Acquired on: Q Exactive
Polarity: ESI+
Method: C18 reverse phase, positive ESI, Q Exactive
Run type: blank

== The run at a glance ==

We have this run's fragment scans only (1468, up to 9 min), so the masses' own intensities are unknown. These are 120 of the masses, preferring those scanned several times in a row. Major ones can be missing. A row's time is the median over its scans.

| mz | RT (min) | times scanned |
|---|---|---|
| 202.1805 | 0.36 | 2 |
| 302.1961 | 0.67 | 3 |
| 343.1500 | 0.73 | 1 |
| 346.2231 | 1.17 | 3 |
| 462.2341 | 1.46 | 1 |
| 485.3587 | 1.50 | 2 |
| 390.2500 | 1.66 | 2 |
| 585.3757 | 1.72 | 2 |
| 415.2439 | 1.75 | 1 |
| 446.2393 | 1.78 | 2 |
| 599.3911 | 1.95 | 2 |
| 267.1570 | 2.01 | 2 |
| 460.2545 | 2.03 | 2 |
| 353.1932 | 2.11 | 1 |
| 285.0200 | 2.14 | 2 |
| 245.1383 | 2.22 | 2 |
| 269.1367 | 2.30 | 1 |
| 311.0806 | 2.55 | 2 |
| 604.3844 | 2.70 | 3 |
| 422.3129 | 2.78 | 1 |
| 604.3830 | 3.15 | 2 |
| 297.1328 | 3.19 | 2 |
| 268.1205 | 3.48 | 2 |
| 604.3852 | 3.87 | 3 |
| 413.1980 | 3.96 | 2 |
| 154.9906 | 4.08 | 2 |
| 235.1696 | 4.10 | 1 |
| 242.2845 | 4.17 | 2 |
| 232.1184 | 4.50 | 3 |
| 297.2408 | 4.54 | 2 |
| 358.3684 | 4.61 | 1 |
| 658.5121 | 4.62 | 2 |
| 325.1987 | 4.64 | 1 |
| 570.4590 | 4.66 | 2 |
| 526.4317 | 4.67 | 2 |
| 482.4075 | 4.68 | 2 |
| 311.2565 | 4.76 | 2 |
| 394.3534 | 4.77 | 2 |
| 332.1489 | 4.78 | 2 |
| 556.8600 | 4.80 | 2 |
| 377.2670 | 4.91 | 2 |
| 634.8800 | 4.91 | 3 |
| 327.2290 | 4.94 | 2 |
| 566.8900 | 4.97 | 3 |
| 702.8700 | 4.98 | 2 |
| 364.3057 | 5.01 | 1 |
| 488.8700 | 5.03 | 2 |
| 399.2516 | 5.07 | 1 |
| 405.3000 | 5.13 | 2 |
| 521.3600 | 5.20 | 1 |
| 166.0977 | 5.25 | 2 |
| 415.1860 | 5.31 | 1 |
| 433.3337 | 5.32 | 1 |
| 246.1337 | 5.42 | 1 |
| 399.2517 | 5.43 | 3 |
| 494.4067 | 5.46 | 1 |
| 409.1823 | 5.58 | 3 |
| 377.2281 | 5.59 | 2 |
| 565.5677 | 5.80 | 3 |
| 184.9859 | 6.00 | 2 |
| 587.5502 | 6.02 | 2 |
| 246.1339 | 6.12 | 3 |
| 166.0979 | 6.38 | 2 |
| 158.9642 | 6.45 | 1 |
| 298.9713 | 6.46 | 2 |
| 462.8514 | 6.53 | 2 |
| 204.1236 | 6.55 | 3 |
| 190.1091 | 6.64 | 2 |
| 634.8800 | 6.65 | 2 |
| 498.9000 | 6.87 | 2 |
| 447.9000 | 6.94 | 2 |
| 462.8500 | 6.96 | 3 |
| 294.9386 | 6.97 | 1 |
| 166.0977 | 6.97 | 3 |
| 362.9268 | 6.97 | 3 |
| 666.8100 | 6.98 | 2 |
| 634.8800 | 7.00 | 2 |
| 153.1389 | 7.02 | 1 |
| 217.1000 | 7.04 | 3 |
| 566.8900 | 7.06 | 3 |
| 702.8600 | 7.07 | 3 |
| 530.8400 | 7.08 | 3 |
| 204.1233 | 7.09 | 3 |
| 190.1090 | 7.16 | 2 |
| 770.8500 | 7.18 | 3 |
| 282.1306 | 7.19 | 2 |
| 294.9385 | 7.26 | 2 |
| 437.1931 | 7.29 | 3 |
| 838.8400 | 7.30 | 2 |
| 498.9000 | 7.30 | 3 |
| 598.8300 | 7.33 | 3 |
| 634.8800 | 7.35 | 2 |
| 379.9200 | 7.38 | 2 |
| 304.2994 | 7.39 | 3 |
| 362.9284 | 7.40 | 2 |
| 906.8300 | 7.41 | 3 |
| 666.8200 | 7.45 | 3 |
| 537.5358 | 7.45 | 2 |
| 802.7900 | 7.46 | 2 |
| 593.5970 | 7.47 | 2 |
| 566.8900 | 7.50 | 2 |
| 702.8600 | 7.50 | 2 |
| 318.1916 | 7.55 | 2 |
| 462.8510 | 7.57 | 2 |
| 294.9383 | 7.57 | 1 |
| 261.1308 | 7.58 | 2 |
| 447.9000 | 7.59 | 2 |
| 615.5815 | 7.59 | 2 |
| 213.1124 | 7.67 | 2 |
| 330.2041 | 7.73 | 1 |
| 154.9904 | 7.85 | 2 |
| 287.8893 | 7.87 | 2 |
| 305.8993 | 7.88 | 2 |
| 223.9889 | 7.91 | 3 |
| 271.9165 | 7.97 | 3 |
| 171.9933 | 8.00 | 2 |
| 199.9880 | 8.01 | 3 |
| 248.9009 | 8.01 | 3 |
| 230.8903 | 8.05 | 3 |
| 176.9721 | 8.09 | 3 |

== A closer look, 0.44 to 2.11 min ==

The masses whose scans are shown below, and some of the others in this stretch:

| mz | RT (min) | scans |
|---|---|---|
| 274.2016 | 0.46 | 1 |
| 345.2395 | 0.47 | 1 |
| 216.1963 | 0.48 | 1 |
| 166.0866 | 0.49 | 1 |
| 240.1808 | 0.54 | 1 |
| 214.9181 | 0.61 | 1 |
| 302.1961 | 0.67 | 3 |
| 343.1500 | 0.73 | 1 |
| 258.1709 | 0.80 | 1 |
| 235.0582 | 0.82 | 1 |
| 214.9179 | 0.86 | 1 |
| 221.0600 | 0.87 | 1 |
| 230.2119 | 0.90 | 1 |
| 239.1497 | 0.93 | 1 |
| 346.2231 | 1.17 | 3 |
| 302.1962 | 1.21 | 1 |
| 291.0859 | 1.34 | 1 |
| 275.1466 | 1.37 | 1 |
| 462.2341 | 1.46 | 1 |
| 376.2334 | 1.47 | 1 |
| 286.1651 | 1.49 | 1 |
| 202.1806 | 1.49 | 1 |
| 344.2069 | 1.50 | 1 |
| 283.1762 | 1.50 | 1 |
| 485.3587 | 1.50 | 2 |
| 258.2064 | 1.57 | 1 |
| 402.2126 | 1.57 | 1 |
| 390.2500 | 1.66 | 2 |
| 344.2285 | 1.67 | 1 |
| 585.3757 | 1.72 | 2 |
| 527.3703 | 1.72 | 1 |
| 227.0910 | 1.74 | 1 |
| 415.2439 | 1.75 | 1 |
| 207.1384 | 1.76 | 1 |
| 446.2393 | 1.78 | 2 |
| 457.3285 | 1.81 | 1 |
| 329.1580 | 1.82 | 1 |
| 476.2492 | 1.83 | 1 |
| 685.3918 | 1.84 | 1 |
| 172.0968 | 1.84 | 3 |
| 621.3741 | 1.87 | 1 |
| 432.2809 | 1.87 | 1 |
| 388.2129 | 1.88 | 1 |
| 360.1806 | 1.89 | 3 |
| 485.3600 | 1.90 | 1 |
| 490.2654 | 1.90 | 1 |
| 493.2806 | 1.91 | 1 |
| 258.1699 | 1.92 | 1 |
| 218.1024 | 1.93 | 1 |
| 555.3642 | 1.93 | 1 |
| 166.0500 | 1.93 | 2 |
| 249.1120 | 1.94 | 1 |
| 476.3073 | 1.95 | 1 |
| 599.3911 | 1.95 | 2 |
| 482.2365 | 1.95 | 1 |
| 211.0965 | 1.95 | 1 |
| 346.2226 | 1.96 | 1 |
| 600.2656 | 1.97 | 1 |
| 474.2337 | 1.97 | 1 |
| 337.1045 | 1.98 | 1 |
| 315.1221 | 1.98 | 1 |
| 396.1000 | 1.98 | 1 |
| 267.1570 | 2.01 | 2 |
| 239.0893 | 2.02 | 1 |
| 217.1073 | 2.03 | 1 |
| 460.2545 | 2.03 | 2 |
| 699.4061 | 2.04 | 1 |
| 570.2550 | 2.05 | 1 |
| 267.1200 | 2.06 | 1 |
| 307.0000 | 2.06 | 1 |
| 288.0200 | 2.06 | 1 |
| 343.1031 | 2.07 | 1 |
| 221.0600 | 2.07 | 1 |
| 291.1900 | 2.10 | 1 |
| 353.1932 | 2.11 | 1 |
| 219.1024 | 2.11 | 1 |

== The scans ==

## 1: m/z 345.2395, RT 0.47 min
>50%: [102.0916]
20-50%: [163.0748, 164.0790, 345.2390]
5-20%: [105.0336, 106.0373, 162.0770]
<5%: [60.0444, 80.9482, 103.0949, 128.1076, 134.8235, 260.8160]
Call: Ranked ion formulas (unconfirmed): C17H33N2O5+, score 0.21.

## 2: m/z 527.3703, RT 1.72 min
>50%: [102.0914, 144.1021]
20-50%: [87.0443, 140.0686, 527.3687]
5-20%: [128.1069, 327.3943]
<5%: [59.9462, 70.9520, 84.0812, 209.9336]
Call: C28H51N2O7+; most likely C28H50N2O7 as [M+H]+. No structure assigned.
Chance of each structure for C28H50N2O7 [M+H]+: CC(=O)OCCN1C(C)(C)CC(OC(=O)CCC(=O)OC2CC(C)(C)N(CCO)C(C)(C)C2)CC1(C)C (in silico) 0.13; none of these 0.87
Fragment ions: m/z 84.0812 C5H10N+; m/z 87.0443 C4H7O2+; m/z 102.0914 C5H12NO+; m/z 128.1069 C7H14NO+; m/z 144.1021 C7H14NO2+; m/z 527.3687 C28H51N2O7+ precursor

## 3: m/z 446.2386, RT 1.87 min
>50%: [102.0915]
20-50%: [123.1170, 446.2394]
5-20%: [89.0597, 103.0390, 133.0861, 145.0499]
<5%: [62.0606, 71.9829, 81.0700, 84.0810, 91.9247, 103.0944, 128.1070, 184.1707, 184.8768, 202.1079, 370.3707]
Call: Ranked ion formulas (unconfirmed): C21H36NO9+, score 0.59. If C21H36NO9+: peaks explained: 145.0499 C6H9O4+, 133.0861 C6H13O3+, 123.1170 C9H15+, 103.0390 C4H7O3+, 89.0597 C4H9O2+, 81.0700 C6H9+.

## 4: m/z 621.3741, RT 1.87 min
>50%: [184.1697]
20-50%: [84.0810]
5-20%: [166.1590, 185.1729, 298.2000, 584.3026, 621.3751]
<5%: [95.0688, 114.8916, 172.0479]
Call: By mass alone: 166.1590 C11H20N+, 84.0810 C5H10N+. Commonly read as 84.0810 (lysine or pipecolate immonium), though other structures fit.

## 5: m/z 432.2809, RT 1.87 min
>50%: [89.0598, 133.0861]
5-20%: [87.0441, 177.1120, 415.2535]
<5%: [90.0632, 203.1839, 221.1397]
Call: Likely Nonaethylene glycol, OCCOCCOCCOCCOCCOCCOCCOCCOCCO (C18H38O10, [M+NH4]+).
Chance of each structure for C18H38O10 [M+NH4]+: Nonaethylene glycol, OCCOCCOCCOCCOCCOCCOCCOCCOCCO 0.88; none of these 0.12
Fragment ions: m/z 87.0441 C4H7O2+; m/z 89.0598 C4H9O2+ (piece *CCOCCO); m/z 133.0861 C6H13O3+ (piece *CCOCCOCCO); m/z 177.1120 C8H17O4+ (piece *CCOCCOCCOCCO); m/z 415.2535 C18H39O10+

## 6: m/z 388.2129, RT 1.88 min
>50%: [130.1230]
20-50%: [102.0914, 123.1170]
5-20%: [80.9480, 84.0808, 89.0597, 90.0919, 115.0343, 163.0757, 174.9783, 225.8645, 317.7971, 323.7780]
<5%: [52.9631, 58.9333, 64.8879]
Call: Ranked ion formulas (unconfirmed): C22H30NO5+, score 0.39. By mass alone: 123.1170 C9H15+, 90.0919 C4H12NO+, 89.0597 C4H9O2+, 84.0808 C5H10N+.

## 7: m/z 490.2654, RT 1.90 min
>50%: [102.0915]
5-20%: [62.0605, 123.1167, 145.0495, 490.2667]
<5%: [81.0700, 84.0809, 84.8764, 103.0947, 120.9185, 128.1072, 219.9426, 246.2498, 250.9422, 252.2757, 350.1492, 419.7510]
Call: Tentative composition C23H40NO10+. A better scan would help confirm this.
Fragment ions: m/z 62.0605 C2H8NO+; m/z 102.0915 C5H12NO+; m/z 123.1167 C9H15+; m/z 145.0495 C6H9O4+; m/z 490.2667 C23H40NO10+ precursor

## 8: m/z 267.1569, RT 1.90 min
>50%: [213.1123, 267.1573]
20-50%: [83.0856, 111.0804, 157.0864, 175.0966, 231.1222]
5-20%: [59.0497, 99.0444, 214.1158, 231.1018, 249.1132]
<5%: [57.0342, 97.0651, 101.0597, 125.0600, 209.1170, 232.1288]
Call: C13H24NaO4+; most likely C13H24O4 as [M+Na]+. No structure assigned.
Fragment ions: m/z 57.0342 C3H5O+; m/z 59.0497 C3H7O+; m/z 83.0856 C6H11+; m/z 97.0651 C6H9O+; m/z 99.0444 C5H7O2+; m/z 101.0597 C5H9O2+; m/z 111.0804 C7H11O+; m/z 125.0600 C7H9O2+; m/z 157.0864 C8H13O3+; m/z 175.0966 C8H15O4+; m/z 267.1573 C13H24NaO4+ precursor

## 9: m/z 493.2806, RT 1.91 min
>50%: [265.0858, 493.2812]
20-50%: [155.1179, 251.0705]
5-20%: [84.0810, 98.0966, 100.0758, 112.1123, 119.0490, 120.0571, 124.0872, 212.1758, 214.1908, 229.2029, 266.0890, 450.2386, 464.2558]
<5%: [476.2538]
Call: Tentatively O=C1C2c3cc(ccc3OC2c2ccc(O)cc2)C2CC(O)=NCCCN1CCCCNCCCN2 or a related isomer (C28H36N4O4, [M+H]+). Class: 2-arylbenzofuran flavonoids.
Chance of each structure for C28H36N4O4 [M+H]+: O=C1C2c3cc(ccc3OC2c2ccc(O)cc2)C2CC(O)=NCCCN1CCCCNCCCN2 0.35; O=C1CC2NCCCNCCCCN(CCCN1)C(=O)C=Cc1ccc(O)c(c1)Oc1ccc2cc1 0.12; O=C1CC2NCCCNCCCCN(CCCN1)C(=O)C1c3c(cccc32)OC1c1ccc(O)cc1 0.11; O=C1CC2NCCCCNCCCN(CCCN1)C(=O)C1c3cc2ccc3OC1c1ccc(O)cc1 0.06; none of these 0.36
Fragment ions: m/z 84.0810 C5H10N+; m/z 98.0966 C6H12N+; m/z 100.0758 C5H10NO+; m/z 112.1123 C7H14N+; m/z 119.0490 C8H7O+; m/z 120.0571 C8H8O+•; m/z 124.0872 C6H10N3+; m/z 155.1179 C8H15N2O+; m/z 212.1758 C11H22N3O+; m/z 214.1908 C11H24N3O+; m/z 229.2029 C11H25N4O+; m/z 251.0705 C16H11O3+; m/z 265.0858 C17H13O3+; m/z 450.2386 C26H32N3O4+; m/z 464.2558 C27H34N3O4+; m/z 476.2538 C28H34N3O4+; m/z 493.2812 C28H37N4O4+ precursor

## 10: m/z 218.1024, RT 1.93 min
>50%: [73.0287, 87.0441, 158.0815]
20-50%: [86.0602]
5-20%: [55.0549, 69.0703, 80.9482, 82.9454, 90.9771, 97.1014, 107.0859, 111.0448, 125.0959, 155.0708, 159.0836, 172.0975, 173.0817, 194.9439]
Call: C9H16NO5+; most likely C9H15NO5 as [M+H]+. No structure assigned.
Fragment ions: m/z 55.0549 C4H7+; m/z 69.0703 C5H9+; m/z 73.0287 C3H5O2+; m/z 86.0602 C4H8NO+; m/z 87.0441 C4H7O2+; m/z 97.1014 C7H13+; m/z 107.0859 C8H11+; m/z 111.0448 C6H7O2+; m/z 125.0959 C8H13O+; m/z 155.0708 C8H11O3+; m/z 158.0815 C7H12NO3+; m/z 172.0975 C8H14NO3+; m/z 173.0817 C8H13O4+

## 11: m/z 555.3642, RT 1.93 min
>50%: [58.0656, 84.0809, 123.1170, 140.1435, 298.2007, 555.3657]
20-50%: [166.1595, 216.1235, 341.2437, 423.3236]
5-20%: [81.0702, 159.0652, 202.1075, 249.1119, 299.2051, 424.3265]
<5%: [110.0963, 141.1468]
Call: C29H51N2O8+; most likely C29H50N2O8 as [M+H]+. No structure assigned.
Fragment ions: m/z 58.0656 C3H8N+; m/z 81.0702 C6H9+; m/z 84.0809 C5H10N+; m/z 110.0963 C7H12N+; m/z 123.1170 C9H15+; m/z 140.1435 C9H18N+; m/z 159.0652 C7H11O4+; m/z 166.1595 C11H20N+; m/z 202.1075 C9H16NO4+; m/z 216.1235 C10H18NO4+; m/z 249.1119 C14H17O4+; m/z 298.2007 C16H28NO4+; m/z 341.2437 C18H33N2O4+; m/z 423.3236 C24H43N2O4+; m/z 555.3657 C29H51N2O8+ precursor

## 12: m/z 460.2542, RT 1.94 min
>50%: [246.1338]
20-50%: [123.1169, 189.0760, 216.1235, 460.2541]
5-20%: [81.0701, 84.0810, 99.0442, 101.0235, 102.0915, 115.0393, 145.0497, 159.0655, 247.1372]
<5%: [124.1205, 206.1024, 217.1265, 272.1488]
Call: C22H38NO9+; most likely C22H37NO9 as [M+H]+. No structure assigned.
Chance of each structure for C22H37NO9 [M+H]+: COC(=O)CCC(=O)OC1CC(C)(C)N(CCOC(=O)CCC(=O)OCCO)C(C)(C)C1 (in silico) 0.20; none of these 0.80
Fragment ions: m/z 81.0701 C6H9+; m/z 84.0810 C5H10N+; m/z 99.0442 C5H7O2+; m/z 101.0235 C4H5O3+; m/z 102.0915 C5H12NO+; m/z 115.0393 C5H7O3+; m/z 123.1169 C9H15+; m/z 145.0497 C6H9O4+; m/z 159.0655 C7H11O4+; m/z 189.0760 C8H13O5+; m/z 216.1235 C10H18NO4+; m/z 246.1338 C11H20NO5+; m/z 460.2541 C22H38NO9+ precursor

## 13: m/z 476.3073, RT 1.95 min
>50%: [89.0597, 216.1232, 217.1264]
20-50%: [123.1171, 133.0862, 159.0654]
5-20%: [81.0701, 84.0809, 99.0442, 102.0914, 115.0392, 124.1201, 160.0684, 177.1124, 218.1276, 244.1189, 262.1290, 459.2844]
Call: Tentative composition C20H46NO11+. A better scan would help confirm this.
Fragment ions: m/z 81.0701 C6H9+; m/z 89.0597 C4H9O2+; m/z 99.0442 C5H7O2+; m/z 115.0392 C5H7O3+; m/z 123.1171 C9H15+; m/z 133.0862 C6H13O3+; m/z 159.0654 C7H11O4+; m/z 177.1124 C8H17O4+; m/z 216.1232 C10H18NO4+; m/z 244.1189 C11H18NO5+

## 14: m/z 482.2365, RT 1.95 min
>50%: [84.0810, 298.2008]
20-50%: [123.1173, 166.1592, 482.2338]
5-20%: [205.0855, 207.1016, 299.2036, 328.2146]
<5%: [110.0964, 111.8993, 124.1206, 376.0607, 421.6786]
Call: Appears at about the same time as scan 12, and the two masses fit one molecule, C22H37NO9, as [M+H]+ there and [M+Na]+ here. So this ion is probably C22H37NNaO9+.
Fragment ions: m/z 84.0810 C5H10N+; m/z 110.0964 C7H12N+; m/z 123.1173 C9H15+; m/z 166.1592 C11H20N+; m/z 205.0855 C12H13O3+; m/z 207.1016 C12H15O3+; m/z 482.2338 C22H37NNaO9+ precursor

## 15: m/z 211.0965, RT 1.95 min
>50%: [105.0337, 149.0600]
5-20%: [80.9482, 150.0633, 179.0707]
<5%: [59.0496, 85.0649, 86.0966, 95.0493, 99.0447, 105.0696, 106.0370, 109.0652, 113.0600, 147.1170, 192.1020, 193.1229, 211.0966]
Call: Tentatively 2-(2-Hydroxyethoxy)ethyl benzoate, O=C(OCCOCCO)c1ccccc1 or a related isomer (C11H14O4, [M+H]+). Class: Benzene and substituted derivatives.
Chance of each structure for C11H14O4 [M+H]+: 2-(2-Hydroxyethoxy)ethyl benzoate, O=C(OCCOCCO)c1ccccc1 0.44; none of these 0.56
Fragment ions: m/z 105.0337 C7H5O+; m/z 149.0600 C9H9O2+; m/z 179.0707 C10H11O3+; m/z 211.0966 C11H15O4+ precursor

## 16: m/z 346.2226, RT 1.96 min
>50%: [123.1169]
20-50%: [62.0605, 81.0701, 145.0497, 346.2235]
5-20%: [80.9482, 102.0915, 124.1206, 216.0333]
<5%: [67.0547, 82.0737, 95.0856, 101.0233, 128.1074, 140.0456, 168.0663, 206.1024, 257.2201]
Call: C17H32NO6+; most likely C17H31NO6 as [M+H]+. No structure assigned.
Chance of each structure for C17H31NO6 [M+H]+: CC1(C)CC(OC(=O)CCC(=O)OCCO)CC(C)(C)N1CCO (in silico) 0.14; none of these 0.86
Fragment ions: m/z 62.0605 C2H8NO+; m/z 81.0701 C6H9+; m/z 102.0915 C5H12NO+; m/z 123.1169 C9H15+; m/z 145.0497 C6H9O4+; m/z 346.2235 C17H32NO6+ precursor

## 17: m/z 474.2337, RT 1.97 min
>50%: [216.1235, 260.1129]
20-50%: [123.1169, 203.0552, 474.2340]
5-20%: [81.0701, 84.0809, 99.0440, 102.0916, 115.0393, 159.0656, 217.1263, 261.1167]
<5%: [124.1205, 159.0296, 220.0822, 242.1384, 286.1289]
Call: Tentative composition C22H36NO10+.
Fragment ions: m/z 81.0701 C6H9+; m/z 84.0809 C5H10N+; m/z 99.0440 C5H7O2+; m/z 102.0916 C5H12NO+; m/z 115.0393 C5H7O3+; m/z 123.1169 C9H15+; m/z 159.0656 C7H11O4+; m/z 203.0552 C8H11O6+; m/z 216.1235 C10H18NO4+; m/z 220.0822 C8H14NO6+; m/z 260.1129 C11H18NO6+; m/z 474.2340 C22H36NO10+ precursor

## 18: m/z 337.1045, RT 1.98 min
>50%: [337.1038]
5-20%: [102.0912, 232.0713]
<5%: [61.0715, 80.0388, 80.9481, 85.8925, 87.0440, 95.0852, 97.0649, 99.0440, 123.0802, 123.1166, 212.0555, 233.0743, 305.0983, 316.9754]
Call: Likely Diethylene glycol dibenzoate, O=C(OCCOCCOC(=O)c1ccccc1)c1ccccc1 (C18H18O5, [M+Na]+). This ion alone may not settle the call.
Fragment ions: m/z 87.0440 C4H7O2+; m/z 95.0852 C7H11+; m/z 97.0649 C6H9O+; m/z 99.0440 C5H7O2+; m/z 123.0802 C8H11O+; m/z 232.0713 C11H13NaO4+•; m/z 337.1038 C18H18NaO5+ precursor

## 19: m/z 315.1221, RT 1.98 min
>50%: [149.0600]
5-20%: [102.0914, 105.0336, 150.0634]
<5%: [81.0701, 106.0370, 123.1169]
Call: Likely Diethylene glycol dibenzoate, O=C(OCCOCCOC(=O)c1ccccc1)c1ccccc1 (C18H18O5, [M+H]+).
Chance of each structure for C18H18O5 [M+H]+: Diethylene glycol dibenzoate, O=C(OCCOCCOC(=O)c1ccccc1)c1ccccc1 0.84; none of these 0.16
Fragment ions: m/z 105.0336 C7H5O+ benzoyl; m/z 149.0600 C9H9O2+ (piece *CCOC(=O)c1ccccc1)

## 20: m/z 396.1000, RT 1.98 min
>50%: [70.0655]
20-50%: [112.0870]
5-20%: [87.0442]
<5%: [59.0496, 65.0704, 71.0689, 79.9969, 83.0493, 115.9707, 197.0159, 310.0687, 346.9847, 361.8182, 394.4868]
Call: By mass alone: 87.0442 C4H7O2+, 70.0655 C4H8N+. Commonly read as 70.0655 (proline immonium), though other structures fit.

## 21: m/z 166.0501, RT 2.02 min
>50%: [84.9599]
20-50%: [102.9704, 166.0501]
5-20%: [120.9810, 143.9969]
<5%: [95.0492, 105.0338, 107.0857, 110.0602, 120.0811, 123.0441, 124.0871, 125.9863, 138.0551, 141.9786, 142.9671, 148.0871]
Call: Probably not a sample metabolite as such: calcium adduct ion, CaC2H12N3O3+.

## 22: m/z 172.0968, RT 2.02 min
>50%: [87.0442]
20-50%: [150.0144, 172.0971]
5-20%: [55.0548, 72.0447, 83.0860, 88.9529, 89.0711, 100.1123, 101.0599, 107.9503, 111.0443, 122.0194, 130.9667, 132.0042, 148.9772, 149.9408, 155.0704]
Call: Tentative composition C8H14NO3+.
Fragment ions: m/z 55.0548 C4H7+; m/z 72.0447 C3H6NO+; m/z 83.0860 C6H11+; m/z 87.0442 C4H7O2+; m/z 100.1123 C6H14N+; m/z 101.0599 C5H9O2+; m/z 111.0443 C6H7O2+; m/z 155.0704 C8H11O3+; m/z 172.0971 C8H14NO3+ precursor

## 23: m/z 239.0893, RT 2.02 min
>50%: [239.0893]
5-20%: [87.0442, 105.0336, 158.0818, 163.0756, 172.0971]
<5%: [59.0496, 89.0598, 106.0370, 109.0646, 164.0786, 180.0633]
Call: Composition C10H16NaO5+; not identified further. This ion alone may not settle the call.
Fragment ions: m/z 59.0496 C3H7O+; m/z 87.0442 C4H7O2+; m/z 89.0598 C4H9O2+; m/z 105.0336 C7H5O+; m/z 109.0646 C7H9O+; m/z 163.0756 C10H11O2+; m/z 239.0893 C10H16NaO5+ precursor

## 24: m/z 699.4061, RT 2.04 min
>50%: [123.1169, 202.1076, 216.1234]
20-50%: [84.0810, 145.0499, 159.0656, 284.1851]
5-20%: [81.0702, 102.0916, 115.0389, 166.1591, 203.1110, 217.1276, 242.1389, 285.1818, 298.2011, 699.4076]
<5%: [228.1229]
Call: By mass alone: 166.1591 C11H20N+, 123.1169 C9H15+, 115.0389 C5H7O3+, 84.0810 C5H10N+, 81.0702 C6H9+. Commonly read as 84.0810 (lysine or pipecolate immonium), though other structures fit.

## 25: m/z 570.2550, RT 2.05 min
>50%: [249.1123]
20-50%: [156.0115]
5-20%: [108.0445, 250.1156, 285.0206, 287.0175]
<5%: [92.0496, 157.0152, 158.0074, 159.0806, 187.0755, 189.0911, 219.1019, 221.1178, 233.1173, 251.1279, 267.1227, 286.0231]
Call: C27H40NO12+; most likely C27H36O12 as [M+NH4]+. No structure assigned. Class: Lignan glycosides.
Fragment ions: m/z 249.1123 C14H17O4+

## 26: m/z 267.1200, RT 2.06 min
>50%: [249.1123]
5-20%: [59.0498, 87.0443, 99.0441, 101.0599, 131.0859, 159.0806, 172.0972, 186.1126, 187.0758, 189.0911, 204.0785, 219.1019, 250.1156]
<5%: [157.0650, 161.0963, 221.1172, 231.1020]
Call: Tentative composition C12H20NaO5+. This ion alone may not settle the call.

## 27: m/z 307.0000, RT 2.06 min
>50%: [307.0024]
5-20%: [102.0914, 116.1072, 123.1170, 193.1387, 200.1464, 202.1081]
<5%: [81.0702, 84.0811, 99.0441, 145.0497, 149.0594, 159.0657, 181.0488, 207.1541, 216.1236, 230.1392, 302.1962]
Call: By mass alone: 84.0811 C5H10N+, 81.0702 C6H9+. Commonly read as 84.0811 (lysine or pipecolate immonium), though other structures fit.

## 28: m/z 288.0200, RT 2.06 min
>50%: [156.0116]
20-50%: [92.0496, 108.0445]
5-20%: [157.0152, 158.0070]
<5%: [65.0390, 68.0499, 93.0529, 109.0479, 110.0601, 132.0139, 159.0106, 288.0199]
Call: Tentatively Cc1onc(NS(=O)(=O)c2ccc(N)cc2)c1Cl (C10H10ClN3O3S, [M+H]+).
Chance of each structure for C10H10ClN3O3S [M+H]+: Cc1onc(NS(=O)(=O)c2ccc(N)cc2)c1Cl 0.67; none of these 0.33
Fragment ions: m/z 68.0499 C4H6N+; m/z 92.0496 C6H6N+; m/z 108.0445 C6H6NO+; m/z 156.0116 C6H6NO2S+; m/z 288.0199 C10H11ClN3O3S+ precursor

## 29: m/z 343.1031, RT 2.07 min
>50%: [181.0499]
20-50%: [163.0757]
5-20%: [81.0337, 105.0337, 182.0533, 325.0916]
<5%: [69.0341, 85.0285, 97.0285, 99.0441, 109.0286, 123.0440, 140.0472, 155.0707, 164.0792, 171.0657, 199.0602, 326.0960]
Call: Tentatively COc1cc(C(=O)OCC2OC(O)C(O)C(O)C2O)cc(OC)c1O or a related isomer (C15H20O10, [M+H-H2O]+). Class: Tannins.
Fragment ions: m/z 81.0337 C5H5O+; m/z 105.0337 C7H5O+; m/z 163.0757 C10H11O2+; m/z 181.0499 C9H9O4+; m/z 325.0916 C15H17O8+

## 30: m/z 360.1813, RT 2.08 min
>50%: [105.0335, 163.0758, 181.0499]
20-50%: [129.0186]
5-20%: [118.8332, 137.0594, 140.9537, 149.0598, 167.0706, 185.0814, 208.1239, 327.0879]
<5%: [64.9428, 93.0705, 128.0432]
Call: C20H26NO5+; most likely C20H22O5 as [M+NH4]+. No structure assigned.
Chance of each structure for C20H22O5 [M+NH4]+: Di(propylene glycol) dibenzoate, CC(COCC(C)OC(=O)c1ccccc1)OC(=O)c1ccccc1 0.09; 2-(2-benzoyloxypropoxy)propyl benzoate, CC(COC(=O)c1ccccc1)OCC(C)OC(=O)c1ccccc1 0.04; 3-(3-benzoyloxypropoxy)propyl benzoate, O=C(OCCCOCCCOC(=O)c1ccccc1)c1ccccc1 0.04; none of these 0.83
Fragment ions: m/z 93.0705 C7H9+; m/z 105.0335 C7H5O+; m/z 129.0186 C5H5O4+; m/z 137.0594 C8H9O2+; m/z 149.0598 C9H9O2+; m/z 163.0758 C10H11O2+; m/z 167.0706 C9H11O3+; m/z 181.0499 C9H9O4+; m/z 185.0814 C9H13O4+

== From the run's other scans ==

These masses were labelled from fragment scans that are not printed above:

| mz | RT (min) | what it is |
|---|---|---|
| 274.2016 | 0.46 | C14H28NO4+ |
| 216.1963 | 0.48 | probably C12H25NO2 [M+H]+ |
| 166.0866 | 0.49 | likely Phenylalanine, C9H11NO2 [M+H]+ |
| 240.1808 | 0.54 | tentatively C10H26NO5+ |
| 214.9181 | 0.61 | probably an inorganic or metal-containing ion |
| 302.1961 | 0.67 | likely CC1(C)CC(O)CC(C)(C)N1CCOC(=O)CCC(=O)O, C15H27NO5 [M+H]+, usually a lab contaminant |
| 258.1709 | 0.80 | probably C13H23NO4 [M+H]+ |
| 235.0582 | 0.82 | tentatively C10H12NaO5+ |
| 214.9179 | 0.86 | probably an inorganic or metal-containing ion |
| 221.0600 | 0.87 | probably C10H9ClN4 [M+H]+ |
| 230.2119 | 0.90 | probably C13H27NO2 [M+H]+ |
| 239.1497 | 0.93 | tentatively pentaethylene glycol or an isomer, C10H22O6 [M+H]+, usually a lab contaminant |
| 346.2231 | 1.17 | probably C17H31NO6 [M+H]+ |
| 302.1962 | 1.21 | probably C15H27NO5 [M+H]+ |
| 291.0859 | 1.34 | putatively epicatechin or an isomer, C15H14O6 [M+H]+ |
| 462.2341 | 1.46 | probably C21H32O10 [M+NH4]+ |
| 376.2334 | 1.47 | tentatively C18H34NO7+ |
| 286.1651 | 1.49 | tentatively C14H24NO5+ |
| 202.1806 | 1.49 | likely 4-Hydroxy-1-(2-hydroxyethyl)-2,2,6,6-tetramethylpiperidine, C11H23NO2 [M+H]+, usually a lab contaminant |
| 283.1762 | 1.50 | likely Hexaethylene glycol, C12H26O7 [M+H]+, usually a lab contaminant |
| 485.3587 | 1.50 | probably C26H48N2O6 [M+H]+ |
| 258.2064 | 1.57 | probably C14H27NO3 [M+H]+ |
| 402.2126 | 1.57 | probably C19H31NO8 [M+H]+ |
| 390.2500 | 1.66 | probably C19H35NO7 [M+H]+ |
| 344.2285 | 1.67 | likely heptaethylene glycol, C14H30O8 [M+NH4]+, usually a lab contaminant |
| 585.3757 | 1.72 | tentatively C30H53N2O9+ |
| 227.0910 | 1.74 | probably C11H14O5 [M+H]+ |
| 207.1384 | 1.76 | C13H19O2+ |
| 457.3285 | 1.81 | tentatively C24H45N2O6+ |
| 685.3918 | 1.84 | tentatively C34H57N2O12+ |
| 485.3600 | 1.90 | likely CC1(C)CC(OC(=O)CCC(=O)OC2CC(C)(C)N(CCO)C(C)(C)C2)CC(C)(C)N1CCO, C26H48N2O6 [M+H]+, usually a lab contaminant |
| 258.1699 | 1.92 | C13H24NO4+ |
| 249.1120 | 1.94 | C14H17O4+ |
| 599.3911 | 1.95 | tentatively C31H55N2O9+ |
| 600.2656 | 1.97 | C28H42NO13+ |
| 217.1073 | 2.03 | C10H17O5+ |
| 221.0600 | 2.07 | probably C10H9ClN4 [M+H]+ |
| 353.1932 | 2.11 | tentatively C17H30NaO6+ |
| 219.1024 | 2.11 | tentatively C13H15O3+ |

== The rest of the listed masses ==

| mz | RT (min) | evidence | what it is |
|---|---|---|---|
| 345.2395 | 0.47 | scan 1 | no label |
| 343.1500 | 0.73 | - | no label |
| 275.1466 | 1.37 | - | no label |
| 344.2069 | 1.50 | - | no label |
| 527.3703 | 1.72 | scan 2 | probably C28H50N2O7 [M+H]+ |
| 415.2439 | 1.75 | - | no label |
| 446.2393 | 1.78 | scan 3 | no label |
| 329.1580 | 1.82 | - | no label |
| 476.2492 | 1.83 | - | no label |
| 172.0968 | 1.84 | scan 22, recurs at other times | tentatively C8H14NO3+ (perhaps background, or a peak's tail) |
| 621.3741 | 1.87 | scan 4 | no label |
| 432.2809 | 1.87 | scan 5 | likely Nonaethylene glycol, C18H38O10 [M+NH4]+, usually a lab contaminant |
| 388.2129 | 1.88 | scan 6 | no label |
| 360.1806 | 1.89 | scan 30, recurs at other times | probably C20H22O5 [M+NH4]+ (perhaps background, or a peak's tail) |
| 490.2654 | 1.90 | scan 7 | tentatively C23H40NO10+ |
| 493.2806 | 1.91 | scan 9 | tentatively O=C1C2c3cc(ccc3OC2c2ccc(O)cc2)C2CC(O)=NCCCN1CCCCNCCCN2 or an isomer, C28H36N4O4 [M+H]+ |
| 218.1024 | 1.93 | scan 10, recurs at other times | probably C9H15NO5 [M+H]+ (perhaps background, or a peak's tail) |
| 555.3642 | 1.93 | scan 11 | probably C29H50N2O8 [M+H]+ |
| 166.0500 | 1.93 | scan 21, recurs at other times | probably a calcium adduct ion (perhaps background, or a peak's tail) |
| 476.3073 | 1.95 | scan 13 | tentatively C20H46NO11+ |
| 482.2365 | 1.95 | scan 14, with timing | probably [M+Na]+ of the molecule that gives 460.2545 (C22H37NO9) |
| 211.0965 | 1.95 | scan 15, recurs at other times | tentatively 2-(2-Hydroxyethoxy)ethyl benzoate or an isomer, C11H14O4 [M+H]+, usually a lab contaminant (perhaps background, or a peak's tail) |
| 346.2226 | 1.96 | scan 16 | probably C17H31NO6 [M+H]+ |
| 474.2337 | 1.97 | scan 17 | tentatively C22H36NO10+ |
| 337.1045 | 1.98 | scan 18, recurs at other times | likely Diethylene glycol dibenzoate, C18H18O5 [M+Na]+, usually a lab contaminant (perhaps background, or a peak's tail) |
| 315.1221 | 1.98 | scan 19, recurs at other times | likely Diethylene glycol dibenzoate, C18H18O5 [M+H]+, usually a lab contaminant (perhaps background, or a peak's tail) |
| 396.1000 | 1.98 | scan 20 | no label |
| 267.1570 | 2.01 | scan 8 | probably C13H24O4 [M+Na]+ |
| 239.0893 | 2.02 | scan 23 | probably C10H16NaO5+ |
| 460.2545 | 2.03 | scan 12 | probably C22H37NO9 [M+H]+ |
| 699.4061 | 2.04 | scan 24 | no label |
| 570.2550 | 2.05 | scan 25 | probably C27H36O12 [M+NH4]+ |
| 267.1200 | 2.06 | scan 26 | tentatively C12H20NaO5+ |
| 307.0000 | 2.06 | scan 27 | no label |
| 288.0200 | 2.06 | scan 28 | tentatively Cc1onc(NS(=O)(=O)c2ccc(N)cc2)c1Cl, C10H10ClN3O3S [M+H]+, often an added standard |
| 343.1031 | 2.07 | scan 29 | tentatively COc1cc(C(=O)OCC2OC(O)C(O)C(O)C2O)cc(OC)c1O or an isomer, C15H20O10 [M+H-H2O]+ |
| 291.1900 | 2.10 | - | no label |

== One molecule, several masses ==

- At 2.03 min, 2 masses probably come from one molecule, C22H37NO9: 460.2545 [M+H]+ and 482.2365 [M+Na]+.